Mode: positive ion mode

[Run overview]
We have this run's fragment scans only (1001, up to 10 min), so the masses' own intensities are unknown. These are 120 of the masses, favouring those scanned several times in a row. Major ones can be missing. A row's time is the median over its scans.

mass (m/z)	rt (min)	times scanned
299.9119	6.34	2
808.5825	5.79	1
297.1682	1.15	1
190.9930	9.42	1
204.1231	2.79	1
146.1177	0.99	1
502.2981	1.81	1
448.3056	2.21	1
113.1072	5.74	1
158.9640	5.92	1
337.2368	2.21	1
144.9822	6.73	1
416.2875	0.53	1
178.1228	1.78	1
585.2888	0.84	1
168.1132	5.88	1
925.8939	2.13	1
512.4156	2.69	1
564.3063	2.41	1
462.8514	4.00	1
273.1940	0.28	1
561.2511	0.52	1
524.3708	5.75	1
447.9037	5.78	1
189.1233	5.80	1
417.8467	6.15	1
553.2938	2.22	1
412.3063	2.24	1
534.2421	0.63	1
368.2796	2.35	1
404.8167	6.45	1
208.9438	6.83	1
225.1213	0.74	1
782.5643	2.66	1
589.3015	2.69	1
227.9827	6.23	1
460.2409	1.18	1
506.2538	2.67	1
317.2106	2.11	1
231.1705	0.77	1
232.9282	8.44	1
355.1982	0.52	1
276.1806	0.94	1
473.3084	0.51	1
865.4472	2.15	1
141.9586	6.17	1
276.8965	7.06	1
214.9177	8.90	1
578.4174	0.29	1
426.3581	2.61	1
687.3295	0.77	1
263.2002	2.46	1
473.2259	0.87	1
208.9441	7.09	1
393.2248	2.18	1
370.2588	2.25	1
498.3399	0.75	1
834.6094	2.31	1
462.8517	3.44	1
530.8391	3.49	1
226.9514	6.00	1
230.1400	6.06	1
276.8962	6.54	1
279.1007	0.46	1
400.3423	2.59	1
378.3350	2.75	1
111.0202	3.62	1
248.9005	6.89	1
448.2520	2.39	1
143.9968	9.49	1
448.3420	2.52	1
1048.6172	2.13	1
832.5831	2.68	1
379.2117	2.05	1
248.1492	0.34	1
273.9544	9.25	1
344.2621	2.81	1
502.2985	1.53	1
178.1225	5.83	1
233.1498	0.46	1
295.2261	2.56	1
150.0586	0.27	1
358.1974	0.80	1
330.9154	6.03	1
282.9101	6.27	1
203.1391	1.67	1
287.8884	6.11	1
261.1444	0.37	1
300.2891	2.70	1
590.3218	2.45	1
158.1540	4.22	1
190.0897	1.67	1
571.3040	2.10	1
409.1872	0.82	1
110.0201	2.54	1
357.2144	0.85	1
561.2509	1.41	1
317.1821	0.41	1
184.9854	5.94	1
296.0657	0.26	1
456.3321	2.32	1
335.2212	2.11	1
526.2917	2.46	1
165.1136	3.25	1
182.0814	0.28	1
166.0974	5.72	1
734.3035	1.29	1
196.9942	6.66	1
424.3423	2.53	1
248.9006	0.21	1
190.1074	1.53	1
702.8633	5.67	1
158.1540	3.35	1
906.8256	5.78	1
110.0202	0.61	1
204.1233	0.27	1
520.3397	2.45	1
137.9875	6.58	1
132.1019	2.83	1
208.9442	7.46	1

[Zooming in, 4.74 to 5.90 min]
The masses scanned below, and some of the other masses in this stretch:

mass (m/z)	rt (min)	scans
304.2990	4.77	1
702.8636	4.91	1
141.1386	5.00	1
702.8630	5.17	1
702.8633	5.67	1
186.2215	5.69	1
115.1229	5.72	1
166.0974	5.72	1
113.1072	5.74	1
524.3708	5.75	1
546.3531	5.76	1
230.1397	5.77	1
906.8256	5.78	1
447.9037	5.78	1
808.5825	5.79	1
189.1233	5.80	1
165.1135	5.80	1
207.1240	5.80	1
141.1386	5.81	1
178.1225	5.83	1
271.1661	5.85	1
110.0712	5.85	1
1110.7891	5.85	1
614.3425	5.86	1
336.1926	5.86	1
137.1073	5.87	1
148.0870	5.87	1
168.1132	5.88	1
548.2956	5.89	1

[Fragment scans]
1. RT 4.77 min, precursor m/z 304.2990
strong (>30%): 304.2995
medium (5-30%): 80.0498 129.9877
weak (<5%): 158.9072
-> The ion is C21H38N+. Estimated probability 0.92.
Fragment ions:
  304.2995: precursor
  80.0498: C5H6N+

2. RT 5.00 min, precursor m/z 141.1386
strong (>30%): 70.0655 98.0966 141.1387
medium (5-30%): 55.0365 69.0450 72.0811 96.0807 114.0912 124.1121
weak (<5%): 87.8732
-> The ion is C8H17N2+. Estimated probability 0.99.
Fragment ions:
  141.1387: precursor
  124.1121: C8H14N+ (NH3 lost)
  98.0966: C6H12N+ (C2H5N lost)
  96.0807: C6H10N+ (C2H7N lost)
  72.0811: C4H10N+ (C4H7N lost)
  70.0655: C4H8N+ (C4H9N lost)
  69.0450: C3H5N2+ (C5H12 lost)

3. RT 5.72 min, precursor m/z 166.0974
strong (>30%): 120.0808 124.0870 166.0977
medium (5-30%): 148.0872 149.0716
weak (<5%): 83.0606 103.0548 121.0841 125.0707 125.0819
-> Ion C8H12N3O+, likely [M+H]+ of C8H11N3O; structure open. Estimated probability 0.96.
Ranked candidates for C8H11N3O [M+H]+:
  N-(2,5-dimethylpyrimidin-4-yl)acetamide, CC(=O)Nc1nc(C)ncc1C (in silico), p=0.08
  N-(4,6-dimethylpyrimidin-2-yl)acetamide, CC(=O)Nc1nc(C)cc(C)n1, p=0.03
  something else, p=0.89
Fragment ions:
  166.0977: precursor
  149.0716: C8H9N2O+ (NH3 lost)
  148.0872: C8H10N3+ (H2O lost)
  124.0870: C6H10N3+ (C2H2O lost)
  83.0606: C4H7N2+ (C4H5NO lost)

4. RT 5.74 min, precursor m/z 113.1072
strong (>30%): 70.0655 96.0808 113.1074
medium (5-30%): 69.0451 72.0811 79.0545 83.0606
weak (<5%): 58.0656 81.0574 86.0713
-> Ion C6H13N2+, likely [M+H]+ of C6H12N2; structure open. Estimated probability 0.97.
Ranked candidates for C6H12N2 [M+H]+:
  2,4,5-trimethyl-2,3-dihydro-1H-imidazole, CC1=C(C)NC(C)N1, p=0.06
  5,6-dimethyl-1,2,3,6-tetrahydropyrazine, CC1=NCCNC1C, p=0.06
  something else, p=0.88
Fragment ions:
  113.1074: precursor
  96.0808: C6H10N+ (NH3 lost)
  83.0606: C4H7N2+ (C2H6 lost)
  72.0811: C4H10N+ (C2H3N lost)
  70.0655: C4H8N+ (C2H5N lost)
  69.0451: C3H5N2+ (C3H8 lost)

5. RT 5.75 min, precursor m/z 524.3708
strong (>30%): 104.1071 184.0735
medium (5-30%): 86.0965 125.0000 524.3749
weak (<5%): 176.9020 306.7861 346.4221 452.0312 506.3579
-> [M+H]+ of LPC 18:0, C26H54NO7P (rule-based lipid annotation).
Fragment ions:
  524.3749: precursor
  184.0735: C5H15NO4P+
  125.0000: C2H6O4P+
  104.1071: C5H14NO+
  86.0965: C5H12N+

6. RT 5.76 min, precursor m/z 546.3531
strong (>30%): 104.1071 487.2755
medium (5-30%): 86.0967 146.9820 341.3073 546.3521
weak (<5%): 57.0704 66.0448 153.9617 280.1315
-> Comes out with scan 5, and the two masses fit one molecule, C26H54NO7P, as [M+H]+ there and [M+Na]+ here. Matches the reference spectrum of LPC 18:0: C26H54NO7P, ion [M+Na]+.
Fragment ions:
  546.3521: precursor
  341.3073: C24H39N+•
  146.9820: C2H5NaO4P+
  104.1071: C5H14NO+
  86.0967: C5H12N+

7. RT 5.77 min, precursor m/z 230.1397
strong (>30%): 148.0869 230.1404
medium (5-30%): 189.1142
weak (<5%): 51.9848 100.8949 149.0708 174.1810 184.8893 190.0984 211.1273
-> Ion C12H16N5+, likely [M+H]+ of C12H15N5; structure open. Estimated probability 0.95. Class: Diazines.
Ranked candidates for C12H15N5 [M+H]+:
  Cc1cc(Nc2cc(C)nc(C)n2)nc(C)n1, p=0.19
  Cc1cc(Nc2nc(C)cc(C)n2)nc(C)n1 (in silico), p=0.06
  Cc1cc(C)nc(Nc2nc(C)cc(C)n2)n1, p=0.05
  Cc1cc(C)nc(Cc2nc(C)nc(C)n2)n1, p=0.03
  something else, p=0.67
Fragment ions:
  230.1404: precursor
  189.1142: C10H13N4+ (C2H3N lost)
  148.0869: C8H10N3+ (C4H6N2 lost)

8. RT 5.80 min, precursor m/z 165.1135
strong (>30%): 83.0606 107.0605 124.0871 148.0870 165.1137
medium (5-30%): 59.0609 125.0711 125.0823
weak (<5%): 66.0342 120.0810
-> The ion is C8H13N4+. Estimated probability 1.00.
Fragment ions:
  165.1137: precursor
  148.0870: C8H10N3+ (NH3 lost)
  125.0823: C5H9N4+ (C3H4 lost)
  124.0871: C6H10N3+ (C2H3N lost)
  107.0605: C6H7N2+ (C2H6N2 lost)
  83.0606: C4H7N2+ (C4H6N2 lost)
  66.0342: C4H4N+ (C4H9N3 lost)
  59.0609: C2H7N2+ (C6H6N2 lost)

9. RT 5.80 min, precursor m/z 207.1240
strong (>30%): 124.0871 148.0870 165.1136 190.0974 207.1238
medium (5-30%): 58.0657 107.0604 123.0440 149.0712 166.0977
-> The ion is C10H15N4O+. Estimated probability 1.00.
Fragment ions:
  207.1238: precursor
  190.0974: C10H12N3O+ (NH3 lost)
  166.0977: C8H12N3O+ (C2H3N lost)
  165.1136: C8H13N4+ (C2H2O lost)
  149.0712: C8H9N2O+ (C2H6N2 lost)
  148.0870: C8H10N3+ (C2H5NO lost)
  124.0871: C6H10N3+ (C4H5NO lost)
  107.0604: C6H7N2+ (C4H8N2O lost)
  58.0657: C3H8N+ (C7H7N3O lost)

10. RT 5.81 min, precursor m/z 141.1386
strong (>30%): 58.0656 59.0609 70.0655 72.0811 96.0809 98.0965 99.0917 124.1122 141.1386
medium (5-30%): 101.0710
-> Ion C8H17N2+, likely [M+H]+ of C8H16N2; structure open. Estimated probability 0.85.
Fragment ions:
  141.1386: precursor
  124.1122: C8H14N+ (NH3 lost)
  99.0917: C5H11N2+ (C3H6 lost)
  98.0965: C6H12N+ (C2H5N lost)
  96.0809: C6H10N+ (C2H7N lost)
  72.0811: C4H10N+ (C4H7N lost)
  70.0655: C4H8N+ (C4H9N lost)
  59.0609: C2H7N2+ (C6H10 lost)
  58.0656: C3H8N+ (C5H9N lost)

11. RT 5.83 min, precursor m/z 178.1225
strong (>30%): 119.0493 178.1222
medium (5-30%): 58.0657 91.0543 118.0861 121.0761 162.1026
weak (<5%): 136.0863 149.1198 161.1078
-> The ion is C11H16NO+. Estimated probability 1.00.
Ranked candidates for C11H16NO [M]+:
  (2-formylphenyl)methyl-trimethylazanium, C[N+](C)(C)Cc1ccccc1C=O, p=0.08
  (3-formylphenyl)methyl-trimethylazanium, C[N+](C)(C)Cc1cccc(C=O)c1, p=0.05
  something else, p=0.87
Fragment ions:
  178.1222: precursor
  119.0493: C8H7O+ (C3H9N lost)
  91.0543: C7H7+ (C4H9NO lost)
  58.0657: C3H8N+ (C8H8O lost)

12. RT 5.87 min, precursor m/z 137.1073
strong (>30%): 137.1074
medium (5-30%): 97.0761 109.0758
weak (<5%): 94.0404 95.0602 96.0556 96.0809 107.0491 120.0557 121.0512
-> The ion is C8H13N2+. Estimated probability 1.00.
Fragment ions:
  137.1074: precursor
  109.0758: C6H9N2+ (C2H4 lost)
  97.0761: C5H9N2+ (C3H4 lost)
  96.0809: C6H10N+ (C2H3N lost)
  95.0602: C5H7N2+ (C3H6 lost)

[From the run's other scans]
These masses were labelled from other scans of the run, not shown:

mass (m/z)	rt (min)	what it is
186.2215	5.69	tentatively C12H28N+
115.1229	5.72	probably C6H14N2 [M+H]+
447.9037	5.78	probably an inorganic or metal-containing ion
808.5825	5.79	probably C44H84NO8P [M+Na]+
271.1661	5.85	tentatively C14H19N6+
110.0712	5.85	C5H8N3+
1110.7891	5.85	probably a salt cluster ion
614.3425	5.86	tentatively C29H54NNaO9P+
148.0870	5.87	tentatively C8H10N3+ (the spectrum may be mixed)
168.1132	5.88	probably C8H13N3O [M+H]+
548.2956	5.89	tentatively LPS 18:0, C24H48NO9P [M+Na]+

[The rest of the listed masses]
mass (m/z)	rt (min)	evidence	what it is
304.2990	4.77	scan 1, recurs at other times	C21H38N+ (perhaps background, or a peak's tail)
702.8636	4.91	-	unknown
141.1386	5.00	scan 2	C8H17N2+
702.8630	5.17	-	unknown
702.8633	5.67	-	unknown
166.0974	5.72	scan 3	probably C8H11N3O [M+H]+
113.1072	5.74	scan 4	probably C6H12N2 [M+H]+
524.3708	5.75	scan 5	LPC 18:0, C26H54NO7P [M+H]+
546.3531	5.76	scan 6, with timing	probably [M+Na]+ of the molecule that gives 524.3708 (LPC 18:0)
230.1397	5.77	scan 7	probably C12H15N5 [M+H]+
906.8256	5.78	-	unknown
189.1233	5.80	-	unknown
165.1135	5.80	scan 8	C8H13N4+
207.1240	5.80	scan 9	C10H15N4O+
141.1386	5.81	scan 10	probably C8H16N2 [M+H]+
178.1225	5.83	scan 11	C11H16NO+
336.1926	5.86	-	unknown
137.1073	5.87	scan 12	C8H13N2+

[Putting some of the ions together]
- At 5.75 min, 2 masses probably come from one molecule, LPC 18:0 (C26H54NO7P): 524.3708 [M+H]+ and 546.3531 [M+Na]+.